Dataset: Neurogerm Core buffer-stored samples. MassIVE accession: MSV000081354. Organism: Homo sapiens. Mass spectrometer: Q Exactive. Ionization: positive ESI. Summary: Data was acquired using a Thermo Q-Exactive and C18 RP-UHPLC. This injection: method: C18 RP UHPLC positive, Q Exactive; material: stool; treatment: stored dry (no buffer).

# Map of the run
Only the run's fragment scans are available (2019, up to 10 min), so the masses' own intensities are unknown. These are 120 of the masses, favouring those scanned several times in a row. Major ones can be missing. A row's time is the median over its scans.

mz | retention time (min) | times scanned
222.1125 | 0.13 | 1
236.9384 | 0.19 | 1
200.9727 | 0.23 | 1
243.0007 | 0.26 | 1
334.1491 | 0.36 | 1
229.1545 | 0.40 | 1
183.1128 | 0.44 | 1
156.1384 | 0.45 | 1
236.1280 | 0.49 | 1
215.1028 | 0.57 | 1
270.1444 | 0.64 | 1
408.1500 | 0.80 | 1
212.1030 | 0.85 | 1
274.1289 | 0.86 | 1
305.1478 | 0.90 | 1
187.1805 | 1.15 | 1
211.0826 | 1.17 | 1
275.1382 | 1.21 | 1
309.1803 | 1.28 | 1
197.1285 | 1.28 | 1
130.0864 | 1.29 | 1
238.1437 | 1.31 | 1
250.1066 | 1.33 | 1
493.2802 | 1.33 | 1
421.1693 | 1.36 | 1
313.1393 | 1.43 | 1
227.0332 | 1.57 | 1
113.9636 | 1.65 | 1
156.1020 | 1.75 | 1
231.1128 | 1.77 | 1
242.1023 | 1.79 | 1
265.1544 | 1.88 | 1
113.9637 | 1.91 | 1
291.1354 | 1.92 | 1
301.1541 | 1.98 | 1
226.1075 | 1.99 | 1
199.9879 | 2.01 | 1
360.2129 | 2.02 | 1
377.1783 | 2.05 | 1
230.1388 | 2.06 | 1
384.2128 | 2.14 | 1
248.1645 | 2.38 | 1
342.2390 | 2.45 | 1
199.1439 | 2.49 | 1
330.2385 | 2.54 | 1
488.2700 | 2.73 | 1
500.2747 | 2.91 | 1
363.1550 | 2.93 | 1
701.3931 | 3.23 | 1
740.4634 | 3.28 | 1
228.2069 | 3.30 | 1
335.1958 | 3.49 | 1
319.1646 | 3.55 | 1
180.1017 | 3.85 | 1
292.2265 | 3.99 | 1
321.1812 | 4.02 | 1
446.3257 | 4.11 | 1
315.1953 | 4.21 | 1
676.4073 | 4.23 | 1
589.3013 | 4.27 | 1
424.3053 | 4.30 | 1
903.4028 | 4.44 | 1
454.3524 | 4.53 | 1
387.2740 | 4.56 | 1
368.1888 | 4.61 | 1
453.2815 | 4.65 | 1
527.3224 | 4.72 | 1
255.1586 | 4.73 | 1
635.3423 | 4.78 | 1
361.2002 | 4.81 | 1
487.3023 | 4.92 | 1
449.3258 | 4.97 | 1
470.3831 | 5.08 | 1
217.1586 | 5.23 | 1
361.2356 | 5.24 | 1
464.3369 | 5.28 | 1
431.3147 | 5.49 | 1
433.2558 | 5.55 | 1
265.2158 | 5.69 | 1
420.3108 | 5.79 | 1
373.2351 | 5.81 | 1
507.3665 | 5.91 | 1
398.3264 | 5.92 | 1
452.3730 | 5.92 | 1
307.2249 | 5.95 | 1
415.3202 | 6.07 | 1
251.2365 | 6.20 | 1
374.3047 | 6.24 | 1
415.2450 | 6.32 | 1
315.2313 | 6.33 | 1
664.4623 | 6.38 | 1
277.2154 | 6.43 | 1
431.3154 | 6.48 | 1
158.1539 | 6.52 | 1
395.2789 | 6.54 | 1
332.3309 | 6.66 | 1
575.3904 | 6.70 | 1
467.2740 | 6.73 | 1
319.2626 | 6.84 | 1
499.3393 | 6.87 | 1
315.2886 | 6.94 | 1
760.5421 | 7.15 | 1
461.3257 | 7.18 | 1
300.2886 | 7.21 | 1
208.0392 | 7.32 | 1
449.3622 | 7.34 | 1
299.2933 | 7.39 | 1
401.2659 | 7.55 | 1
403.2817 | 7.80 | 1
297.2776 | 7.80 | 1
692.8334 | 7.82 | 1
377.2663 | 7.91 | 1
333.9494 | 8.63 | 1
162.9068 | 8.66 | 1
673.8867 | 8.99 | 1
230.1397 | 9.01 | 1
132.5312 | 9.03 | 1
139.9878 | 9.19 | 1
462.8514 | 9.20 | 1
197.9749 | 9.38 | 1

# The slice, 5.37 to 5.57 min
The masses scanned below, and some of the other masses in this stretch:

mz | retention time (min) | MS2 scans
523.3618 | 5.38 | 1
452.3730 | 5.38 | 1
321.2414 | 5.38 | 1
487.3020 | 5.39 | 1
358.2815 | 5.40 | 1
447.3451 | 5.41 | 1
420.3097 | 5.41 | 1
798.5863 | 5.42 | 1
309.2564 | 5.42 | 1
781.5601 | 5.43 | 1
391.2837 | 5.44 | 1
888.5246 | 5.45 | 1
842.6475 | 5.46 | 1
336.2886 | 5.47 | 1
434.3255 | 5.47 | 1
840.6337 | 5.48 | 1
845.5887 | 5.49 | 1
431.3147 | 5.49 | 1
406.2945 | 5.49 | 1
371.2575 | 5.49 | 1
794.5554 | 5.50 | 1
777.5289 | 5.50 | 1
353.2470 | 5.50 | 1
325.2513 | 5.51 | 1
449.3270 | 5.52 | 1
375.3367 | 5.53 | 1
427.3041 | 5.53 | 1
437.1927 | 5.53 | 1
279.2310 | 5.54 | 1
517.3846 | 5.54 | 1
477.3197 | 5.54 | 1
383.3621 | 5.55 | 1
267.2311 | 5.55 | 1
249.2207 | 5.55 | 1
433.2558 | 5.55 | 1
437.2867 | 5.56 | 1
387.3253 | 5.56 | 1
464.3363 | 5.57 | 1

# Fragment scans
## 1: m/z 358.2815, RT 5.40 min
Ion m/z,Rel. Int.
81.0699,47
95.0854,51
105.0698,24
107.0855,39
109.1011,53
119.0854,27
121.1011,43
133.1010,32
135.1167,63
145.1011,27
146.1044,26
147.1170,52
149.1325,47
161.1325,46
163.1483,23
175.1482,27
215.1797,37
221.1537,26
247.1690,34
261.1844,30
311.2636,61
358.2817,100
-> Ion formula probably C24H37O2+. The selected precursor is its M+1 isotope peak.

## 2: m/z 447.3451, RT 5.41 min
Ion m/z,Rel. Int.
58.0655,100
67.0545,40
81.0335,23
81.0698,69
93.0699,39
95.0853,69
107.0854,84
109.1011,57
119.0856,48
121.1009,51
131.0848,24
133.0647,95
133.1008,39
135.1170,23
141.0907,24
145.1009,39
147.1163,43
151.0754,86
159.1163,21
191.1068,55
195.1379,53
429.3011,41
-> Ion formula probably C28H47O4+. A better scan would help confirm this.
Peak assignments: 67.0545: C5H7+; 81.0335: C5H5O+; 81.0698: C6H9+; 93.0699: C7H9+; 95.0853: C7H11+; 107.0854: C8H11+; 109.1011: C8H13+; 119.0856: C9H11+; 121.1009: C9H13+; 131.0848: C10H11+; 133.0647: C9H9O+; 133.1008: C10H13+; 135.1170: C10H15+; 141.0907: C8H13O2+; 145.1009: C11H13+; 147.1163: C11H15+; 151.0754: C9H11O2+; 159.1163: C12H15+; 191.1068: C12H15O2+; 195.1379: C12H19O2+

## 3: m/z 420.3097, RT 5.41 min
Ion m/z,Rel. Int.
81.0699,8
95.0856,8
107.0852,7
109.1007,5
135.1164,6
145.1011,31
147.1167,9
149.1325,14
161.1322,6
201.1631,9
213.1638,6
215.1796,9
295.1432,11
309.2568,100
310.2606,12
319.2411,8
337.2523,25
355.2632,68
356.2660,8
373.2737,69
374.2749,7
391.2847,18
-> The ion is C25H42NO4+.
Peak assignments: 81.0699: C6H9+; 95.0856: C7H11+; 107.0852: C8H11+; 109.1007: C8H13+; 135.1164: C10H15+; 145.1011: C11H13+; 147.1167: C11H15+; 149.1325: C11H17+; 161.1322: C12H17+; 201.1631: C15H21+; 213.1638: C16H21+; 215.1796: C16H23+; 309.2568: C23H33+; 319.2411: C24H31+; 337.2523: C24H33O+; 355.2632: C24H35O2+; 373.2737: C24H37O3+ (CH5NO lost); 391.2847: C24H39O4+ (CH3N lost)

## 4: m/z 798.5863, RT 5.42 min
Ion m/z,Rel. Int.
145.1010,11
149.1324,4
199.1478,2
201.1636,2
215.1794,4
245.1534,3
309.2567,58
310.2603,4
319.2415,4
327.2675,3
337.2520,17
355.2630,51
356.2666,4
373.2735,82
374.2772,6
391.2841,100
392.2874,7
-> [2M+NH4]+ of C24H38O4; best candidate, uncertain: 12-Ketolithocholic acid, CC(CCC(=O)O)C1CCC2C3CCC4CC(O)CCC4(C)C3CC(=O)C12C. Class: Steroids and steroid derivatives. Another ion of the same compound would help confirm this.
Peak assignments: 145.1010: C11H13+; 149.1324: C11H17+; 215.1794: C16H23+; 309.2567: C23H33+; 319.2415: C24H31+; 337.2520: C24H33O+; 355.2630: C24H35O2+; 373.2735: C24H37O3+; 391.2841: C24H39O4+

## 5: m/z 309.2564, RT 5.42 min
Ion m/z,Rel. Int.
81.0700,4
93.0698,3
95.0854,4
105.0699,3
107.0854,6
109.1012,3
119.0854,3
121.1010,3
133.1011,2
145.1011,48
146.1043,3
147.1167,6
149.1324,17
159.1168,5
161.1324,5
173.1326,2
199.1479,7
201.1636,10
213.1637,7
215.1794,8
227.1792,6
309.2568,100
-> Ion formula probably C23H33+. Another ion of the same compound would help confirm this.
Peak assignments: 81.0700: C6H9+; 93.0698: C7H9+; 95.0854: C7H11+; 105.0699: C8H9+; 107.0854: C8H11+; 109.1012: C8H13+; 119.0854: C9H11+; 121.1010: C9H13+; 145.1011: C11H13+; 147.1167: C11H15+; 149.1324: C11H17+; 159.1168: C12H15+; 161.1324: C12H17+; 173.1326: C13H17+; 199.1479: C15H19+; 201.1636: C15H21+; 213.1637: C16H21+ (C7H12 lost); 215.1794: C16H23+ (C7H10 lost); 227.1792: C17H23+ (C6H10 lost); 309.2568: precursor

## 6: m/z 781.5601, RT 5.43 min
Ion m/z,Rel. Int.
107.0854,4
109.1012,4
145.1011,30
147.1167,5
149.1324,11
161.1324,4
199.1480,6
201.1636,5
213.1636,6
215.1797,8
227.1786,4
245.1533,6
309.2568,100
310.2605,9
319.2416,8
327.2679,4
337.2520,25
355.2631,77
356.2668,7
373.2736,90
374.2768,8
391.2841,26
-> Elutes with scan 4, and together they fit one molecule, C24H38O4, as [2M+NH4]+ there and [2M+H]+ here. That would make the ion C48H77O8+.
Peak assignments: 107.0854: C8H11+; 109.1012: C8H13+; 145.1011: C11H13+; 147.1167: C11H15+; 149.1324: C11H17+; 161.1324: C12H17+; 199.1480: C15H19+; 201.1636: C15H21+; 213.1636: C16H21+; 215.1797: C16H23+; 227.1786: C17H23+; 245.1533: C16H21O2+; 309.2568: C23H33+; 319.2416: C24H31+; 337.2520: C24H33O+; 355.2631: C24H35O2+; 373.2736: C24H37O3+; 391.2841: C24H39O4+

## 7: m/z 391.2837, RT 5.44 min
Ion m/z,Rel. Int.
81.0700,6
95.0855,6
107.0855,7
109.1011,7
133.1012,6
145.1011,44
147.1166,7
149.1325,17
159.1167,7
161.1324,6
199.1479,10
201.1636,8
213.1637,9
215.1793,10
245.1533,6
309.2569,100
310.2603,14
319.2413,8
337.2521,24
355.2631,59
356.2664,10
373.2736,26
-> Level 2: 12-Ketolithocholic acid | C24H38O4 | [M+H]+ | CC(CCC(=O)O)C1CCC2C3CCC4CC(O)CCC4(C)C3CC(=O)C12C. Belongs to Lipids and lipid-like molecules / Steroids and steroid derivatives.
Peak assignments: 81.0700: C6H9+; 95.0855: C7H11+; 107.0855: C8H11+; 109.1011: C8H13+; 133.1012: C10H13+; 145.1011: C11H13+; 147.1166: C11H15+; 149.1325: C11H17+; 159.1167: C12H15+; 161.1324: C12H17+; 199.1479: C15H19+; 201.1636: C15H21+; 213.1637: C16H21+; 215.1793: C16H23+; 245.1533: C16H21O2+; 309.2569: C23H33+; 319.2413: C24H31+; 337.2521: C24H33O+ (3 H2O lost); 355.2631: C24H35O2+ (2 H2O lost); 373.2736: C24H37O3+ (H2O lost)

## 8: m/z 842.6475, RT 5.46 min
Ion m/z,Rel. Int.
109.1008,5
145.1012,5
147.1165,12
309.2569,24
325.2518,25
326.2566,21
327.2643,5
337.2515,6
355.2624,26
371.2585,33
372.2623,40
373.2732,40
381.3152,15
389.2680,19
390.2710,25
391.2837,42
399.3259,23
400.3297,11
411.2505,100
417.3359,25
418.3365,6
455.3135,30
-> Small ions: 147.1165 C11H15+, 145.1012 C11H13+, 109.1008 C8H13+.

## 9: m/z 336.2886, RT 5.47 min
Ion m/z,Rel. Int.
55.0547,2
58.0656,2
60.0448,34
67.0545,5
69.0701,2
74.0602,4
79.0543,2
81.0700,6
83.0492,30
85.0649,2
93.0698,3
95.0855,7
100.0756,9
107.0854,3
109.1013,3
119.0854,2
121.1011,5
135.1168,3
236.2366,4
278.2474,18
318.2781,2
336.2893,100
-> The ion is C21H38NO2+.
Peak assignments: 55.0547: C4H7+; 58.0656: C3H8N+; 60.0448: C2H6NO+; 67.0545: C5H7+; 69.0701: C5H9+; 74.0602: C3H8NO+; 79.0543: C6H7+; 81.0700: C6H9+; 83.0492: C5H7O+; 85.0649: C5H9O+; 93.0698: C7H9+; 95.0855: C7H11+; 100.0756: C5H10NO+; 107.0854: C8H11+; 109.1013: C8H13+; 119.0854: C9H11+; 121.1011: C9H13+; 135.1168: C10H15+; 236.2366: C16H30N+; 278.2474: C18H32NO+ (C3H6O lost); 318.2781: C21H36NO+ (H2O lost); 336.2893: precursor

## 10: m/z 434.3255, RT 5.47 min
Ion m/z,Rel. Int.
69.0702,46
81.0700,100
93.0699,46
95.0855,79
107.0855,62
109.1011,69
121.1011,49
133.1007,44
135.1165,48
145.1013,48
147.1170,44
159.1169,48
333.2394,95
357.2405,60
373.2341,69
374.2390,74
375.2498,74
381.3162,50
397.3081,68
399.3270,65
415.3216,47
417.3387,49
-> Ion C26H44NO4+, likely [M+NH4]+ of C26H40O4; structure open.
Peak assignments: 69.0702: C5H9+; 81.0700: C6H9+; 93.0699: C7H9+; 95.0855: C7H11+; 107.0855: C8H11+; 109.1011: C8H13+; 121.1011: C9H13+; 133.1007: C10H13+; 135.1165: C10H15+; 145.1013: C11H13+; 147.1170: C11H15+; 159.1169: C12H15+; 357.2405: C23H33O3+

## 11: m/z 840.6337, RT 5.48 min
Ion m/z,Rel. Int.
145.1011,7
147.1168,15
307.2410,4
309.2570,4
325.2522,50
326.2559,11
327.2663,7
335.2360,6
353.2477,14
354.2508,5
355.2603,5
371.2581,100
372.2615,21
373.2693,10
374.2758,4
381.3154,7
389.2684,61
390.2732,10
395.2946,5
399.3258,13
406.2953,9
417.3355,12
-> Small ions: 147.1168 C11H15+, 145.1011 C11H13+.

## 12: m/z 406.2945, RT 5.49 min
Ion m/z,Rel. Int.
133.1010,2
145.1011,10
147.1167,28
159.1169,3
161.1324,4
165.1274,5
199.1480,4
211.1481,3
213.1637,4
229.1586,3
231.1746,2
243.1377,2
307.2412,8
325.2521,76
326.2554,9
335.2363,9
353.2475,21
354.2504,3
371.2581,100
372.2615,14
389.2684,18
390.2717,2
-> The ion is C24H40NO4+. Class: Steroids and steroid derivatives.
Peak assignments: 145.1011: C11H13+; 147.1167: C11H15+; 161.1324: C12H17+; 165.1274: C11H17O+; 307.2412: C23H31+; 325.2521: C23H33O+; 335.2363: C24H31O+; 353.2475: C24H33O2+ (2 H2O + NH3 lost); 371.2581: C24H35O3+ (H2O + NH3 lost); 389.2684: C24H37O4+ (NH3 lost)

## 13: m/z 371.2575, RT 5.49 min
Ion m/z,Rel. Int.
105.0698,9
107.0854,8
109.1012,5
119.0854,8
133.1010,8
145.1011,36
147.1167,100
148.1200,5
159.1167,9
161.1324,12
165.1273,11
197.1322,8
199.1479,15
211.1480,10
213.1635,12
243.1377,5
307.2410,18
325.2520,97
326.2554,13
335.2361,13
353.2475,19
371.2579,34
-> The ion is C24H35O3+.
Peak assignments: 105.0698: C8H9+; 107.0854: C8H11+; 109.1012: C8H13+; 119.0854: C9H11+; 133.1010: C10H13+; 145.1011: C11H13+; 147.1167: C11H15+; 159.1167: C12H15+; 161.1324: C12H17+; 165.1273: C11H17O+; 197.1322: C15H17+; 199.1479: C15H19+; 211.1480: C16H19+; 213.1635: C16H21+; 243.1377: C16H19O2+; 307.2410: C23H31+ (CH2O2 + H2O lost); 325.2520: C23H33O+ (CH2O2 lost); 335.2361: C24H31O+ (2 H2O lost); 353.2475: C24H33O2+ (H2O lost); 371.2579: precursor

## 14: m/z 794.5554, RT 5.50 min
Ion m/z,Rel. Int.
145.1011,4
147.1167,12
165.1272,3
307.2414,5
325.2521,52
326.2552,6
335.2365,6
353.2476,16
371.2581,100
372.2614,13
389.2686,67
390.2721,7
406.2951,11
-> Ion C48H76NO8+, likely [2M+NH4]+ of C24H36O4; structure open. Class: Steroids and steroid derivatives. Another ion of the same compound would help confirm this.
Peak assignments: 145.1011: C11H13+; 147.1167: C11H15+; 307.2414: C23H31+; 325.2521: C23H33O+; 335.2365: C24H31O+; 353.2476: C24H33O2+; 371.2581: C24H35O3+; 389.2686: C24H37O4+; 406.2951: C24H40NO4+

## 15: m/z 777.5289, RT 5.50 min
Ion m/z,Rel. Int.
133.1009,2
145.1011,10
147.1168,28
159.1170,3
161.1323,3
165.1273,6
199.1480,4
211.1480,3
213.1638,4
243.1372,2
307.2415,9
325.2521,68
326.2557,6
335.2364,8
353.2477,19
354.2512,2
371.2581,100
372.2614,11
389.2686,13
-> Appears at about the same time as scan 14, and together they fit one molecule, C24H36O4, as [2M+NH4]+ there and [2M+H]+ here. The ion is then C48H73O8+.
Peak assignments: 145.1011: C11H13+; 147.1168: C11H15+; 165.1273: C11H17O+; 307.2415: C23H31+; 325.2521: C23H33O+; 335.2364: C24H31O+; 353.2477: C24H33O2+; 371.2581: C24H35O3+; 389.2686: C24H37O4+

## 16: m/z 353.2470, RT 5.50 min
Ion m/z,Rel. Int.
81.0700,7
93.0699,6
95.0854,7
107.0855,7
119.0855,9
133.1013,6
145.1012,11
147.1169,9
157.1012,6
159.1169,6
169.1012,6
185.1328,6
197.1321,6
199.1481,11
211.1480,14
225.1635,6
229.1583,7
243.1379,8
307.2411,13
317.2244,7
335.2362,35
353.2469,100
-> The ion is C24H33O2+. Class: Steroids and steroid derivatives.
Peak assignments: 81.0700: C6H9+; 93.0699: C7H9+; 95.0854: C7H11+; 107.0855: C8H11+; 119.0855: C9H11+; 133.1013: C10H13+; 145.1012: C11H13+; 147.1169: C11H15+; 157.1012: C12H13+; 159.1169: C12H15+; 169.1012: C13H13+; 185.1328: C14H17+; 197.1321: C15H17+; 199.1481: C15H19+; 211.1480: C16H19+; 225.1635: C17H21+; 229.1583: C16H21O+; 243.1379: C16H19O2+; 307.2411: C23H31+ (CH2O2 lost); 335.2362: C24H31O+ (H2O lost); 353.2469: precursor

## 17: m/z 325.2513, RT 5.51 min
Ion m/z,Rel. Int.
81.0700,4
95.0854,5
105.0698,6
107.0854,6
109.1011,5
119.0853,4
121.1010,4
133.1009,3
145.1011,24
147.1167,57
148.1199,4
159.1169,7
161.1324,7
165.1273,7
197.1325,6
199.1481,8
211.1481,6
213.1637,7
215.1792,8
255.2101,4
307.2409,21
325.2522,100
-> The ion is C23H33O+.
Peak assignments: 81.0700: C6H9+; 95.0854: C7H11+; 105.0698: C8H9+; 107.0854: C8H11+; 109.1011: C8H13+; 119.0853: C9H11+; 121.1010: C9H13+; 133.1009: C10H13+; 145.1011: C11H13+; 147.1167: C11H15+; 159.1169: C12H15+; 161.1324: C12H17+; 165.1273: C11H17O+; 197.1325: C15H17+; 199.1481: C15H19+; 211.1481: C16H19+; 213.1637: C16H21+; 215.1792: C16H23+; 255.2101: C19H27+ (C4H6O lost); 307.2409: C23H31+ (H2O lost); 325.2522: precursor

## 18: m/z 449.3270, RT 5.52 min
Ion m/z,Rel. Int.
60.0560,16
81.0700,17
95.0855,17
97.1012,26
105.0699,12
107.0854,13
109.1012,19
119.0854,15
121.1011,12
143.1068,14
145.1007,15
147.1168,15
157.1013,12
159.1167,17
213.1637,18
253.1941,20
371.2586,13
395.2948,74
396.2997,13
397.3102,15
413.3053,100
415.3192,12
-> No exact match. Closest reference: trihydroxycholestanoic acid, CC(CCCC(C)C1CCC2C3C(O)CC4CC(O)CCC4(C)C3CC(O)C12C)C(=O)O ([M+H]+ 451.3418), shifted by -2.0157 (-H2). 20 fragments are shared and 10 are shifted. Likely C27H44O5, observed as [M+H]+. The scaffold is a hypothesis.
Peak assignments: 81.0700: C6H9+; 95.0855: C7H11+; 97.1012: C7H13+; 105.0699: C8H9+; 107.0854: C8H11+; 109.1012: C8H13+; 119.0854: C9H11+; 121.1011: C9H13+; 145.1007: C11H13+; 147.1168: C11H15+; 157.1013: C12H13+; 159.1167: C12H15+; 213.1637: C16H21+; 395.2948: C27H39O2+ (3 H2O lost); 413.3053: C27H41O3+ (2 H2O lost)

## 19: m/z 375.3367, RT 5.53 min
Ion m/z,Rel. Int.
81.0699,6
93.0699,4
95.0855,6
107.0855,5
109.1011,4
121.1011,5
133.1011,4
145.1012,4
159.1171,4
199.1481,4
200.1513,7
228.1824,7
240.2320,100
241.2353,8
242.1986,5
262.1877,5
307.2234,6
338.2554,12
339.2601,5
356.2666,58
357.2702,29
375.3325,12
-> Ion C24H43N2O+, likely [M]+ of C24H43N2O; structure open.
Peak assignments: 81.0699: C6H9+; 95.0855: C7H11+; 107.0855: C8H11+; 109.1011: C8H13+; 121.1011: C9H13+; 133.1011: C10H13+; 145.1012: C11H13+; 159.1171: C12H15+; 199.1481: C15H19+; 240.2320: C15H30NO+; 375.3325: precursor
Possible structures for C24H43N2O [M]+ (probability): 0.43 benzyl-[3-(dodecanoylamino)propyl]-dimethylazanium, CCCCCCCCCCCC(=O)NCCC[N+](C)(C)Cc1ccccc1; 0.04 benzyl-dimethyl-[2-(tridecanoylamino)ethyl]azanium, CCCCCCCCCCCCC(=O)NCC[N+](C)(C)Cc1ccccc1; 0.53 other

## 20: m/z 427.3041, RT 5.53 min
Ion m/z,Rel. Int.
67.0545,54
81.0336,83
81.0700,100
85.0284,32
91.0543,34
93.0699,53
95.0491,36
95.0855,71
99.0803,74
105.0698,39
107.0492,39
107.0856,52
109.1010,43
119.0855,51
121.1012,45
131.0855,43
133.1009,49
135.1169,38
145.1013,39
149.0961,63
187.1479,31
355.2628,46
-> Ion C24H43O6+, likely [M+H]+ of C24H42O6; structure open.
Peak assignments: 67.0545: C5H7+; 81.0336: C5H5O+; 81.0700: C6H9+; 85.0284: C4H5O2+; 91.0543: C7H7+; 93.0699: C7H9+; 95.0491: C6H7O+; 95.0855: C7H11+; 99.0803: C6H11O+; 105.0698: C8H9+; 107.0492: C7H7O+; 107.0856: C8H11+; 109.1010: C8H13+; 119.0855: C9H11+; 121.1012: C9H13+; 131.0855: C10H11+; 133.1009: C10H13+; 135.1169: C10H15+; 145.1013: C11H13+; 149.0961: C10H13O+; 187.1479: C14H19+; 355.2628: C24H35O2+

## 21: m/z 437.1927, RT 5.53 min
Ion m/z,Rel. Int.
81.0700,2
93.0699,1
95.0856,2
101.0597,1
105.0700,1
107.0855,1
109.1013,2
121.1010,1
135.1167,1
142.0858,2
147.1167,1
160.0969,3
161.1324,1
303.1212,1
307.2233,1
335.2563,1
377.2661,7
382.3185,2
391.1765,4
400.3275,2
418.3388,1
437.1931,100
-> Ion formula probably C24H30NaO6+.

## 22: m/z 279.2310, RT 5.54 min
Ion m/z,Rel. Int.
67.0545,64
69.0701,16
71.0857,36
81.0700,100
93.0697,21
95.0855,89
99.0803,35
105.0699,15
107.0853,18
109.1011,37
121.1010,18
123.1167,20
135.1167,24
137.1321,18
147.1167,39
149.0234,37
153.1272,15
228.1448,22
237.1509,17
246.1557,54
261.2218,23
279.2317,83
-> The ion is C18H31O2+. Class: Fatty Acyls.
Peak assignments: 67.0545: C5H7+; 69.0701: C5H9+; 71.0857: C5H11+; 81.0700: C6H9+; 93.0697: C7H9+; 95.0855: C7H11+; 99.0803: C6H11O+; 105.0699: C8H9+; 107.0853: C8H11+; 109.1011: C8H13+; 121.1010: C9H13+; 123.1167: C9H15+; 135.1167: C10H15+; 137.1321: C10H17+; 147.1167: C11H15+; 153.1272: C10H17O+; 261.2218: C18H29O+ (H2O lost); 279.2317: precursor

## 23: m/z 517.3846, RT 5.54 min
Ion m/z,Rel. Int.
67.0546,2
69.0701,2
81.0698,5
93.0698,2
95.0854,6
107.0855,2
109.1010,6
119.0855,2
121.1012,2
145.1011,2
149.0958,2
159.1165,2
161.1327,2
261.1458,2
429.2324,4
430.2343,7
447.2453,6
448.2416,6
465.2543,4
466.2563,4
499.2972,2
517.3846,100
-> Small ions: 161.1327 C12H17+, 159.1165 C12H15+, 145.1011 C11H13+, 121.1012 C9H13+, 119.0855 C9H11+, 109.1010 C8H13+, 107.0855 C8H11+, 95.0854 C7H11+, 93.0698 C7H9+, 81.0698 C6H9+, 69.0701 C5H9+, 67.0546 C5H7+.

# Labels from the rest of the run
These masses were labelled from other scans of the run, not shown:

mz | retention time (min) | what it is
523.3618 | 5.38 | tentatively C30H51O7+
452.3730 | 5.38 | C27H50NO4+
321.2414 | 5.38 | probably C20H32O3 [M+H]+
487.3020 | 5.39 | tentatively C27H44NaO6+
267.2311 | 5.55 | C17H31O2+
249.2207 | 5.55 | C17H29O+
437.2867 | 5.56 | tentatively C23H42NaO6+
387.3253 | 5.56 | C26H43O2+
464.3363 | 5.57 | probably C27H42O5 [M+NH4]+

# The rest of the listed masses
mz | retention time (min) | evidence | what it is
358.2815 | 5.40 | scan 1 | perhaps an isotope peak of C24H37O2+
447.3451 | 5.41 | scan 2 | tentatively C28H47O4+
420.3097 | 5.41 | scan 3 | C25H42NO4+
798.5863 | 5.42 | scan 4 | tentatively 12-Ketolithocholic acid, C24H38O4 [2M+NH4]+
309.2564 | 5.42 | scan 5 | tentatively C23H33+
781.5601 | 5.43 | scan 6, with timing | probably [2M+H]+ of the molecule that gives 798.5863 (tentatively 12-Ketolithocholic acid)
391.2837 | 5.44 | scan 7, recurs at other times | putatively 12-Ketolithocholic acid, C24H38O4 [M+H]+ (perhaps background, or a peak's tail)
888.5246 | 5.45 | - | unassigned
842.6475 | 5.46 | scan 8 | unassigned
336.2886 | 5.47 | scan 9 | C21H38NO2+
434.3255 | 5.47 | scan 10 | probably C26H40O4 [M+NH4]+
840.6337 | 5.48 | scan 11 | unassigned
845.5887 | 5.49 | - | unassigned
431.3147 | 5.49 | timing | probably [M+H-H2O]+ of the molecule that gives 449.3270 (C27H44O5)
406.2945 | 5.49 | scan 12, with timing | probably [M+NH4]+ of the molecule that gives 794.5554 (C24H36O4)
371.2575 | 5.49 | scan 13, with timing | probably [M+H-H2O]+ of the molecule that gives 794.5554 (C24H36O4)
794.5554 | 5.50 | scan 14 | probably C24H36O4 [2M+NH4]+
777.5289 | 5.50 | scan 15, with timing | probably [2M+H]+ of the molecule that gives 794.5554 (C24H36O4)
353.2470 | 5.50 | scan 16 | C24H33O2+
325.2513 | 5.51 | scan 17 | C23H33O+
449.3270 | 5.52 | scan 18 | probably C27H44O5 [M+H]+
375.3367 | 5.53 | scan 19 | probably C24H43N2O [M]+
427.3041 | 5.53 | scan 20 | probably C24H42O6 [M+H]+
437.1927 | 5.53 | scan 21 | tentatively C24H30NaO6+
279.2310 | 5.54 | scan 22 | C18H31O2+
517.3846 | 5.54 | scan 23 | unassigned
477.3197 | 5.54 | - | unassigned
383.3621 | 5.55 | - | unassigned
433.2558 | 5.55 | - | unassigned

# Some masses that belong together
- At 5.42 min, 2 masses probably come from one molecule, tentatively 12-Ketolithocholic acid (C24H38O4): 798.5863 [2M+NH4]+ and 781.5601 [2M+H]+.
- At 5.50 min, 4 masses probably come from one molecule, C24H36O4: 794.5554 [2M+NH4]+, 406.2945 [M+NH4]+, 371.2575 [M+H-H2O]+ and 777.5289 [2M+H]+.
- At 5.52 min, 2 masses probably come from one molecule, C27H44O5: 449.3270 [M+H]+ and 431.3147 [M+H-H2O]+.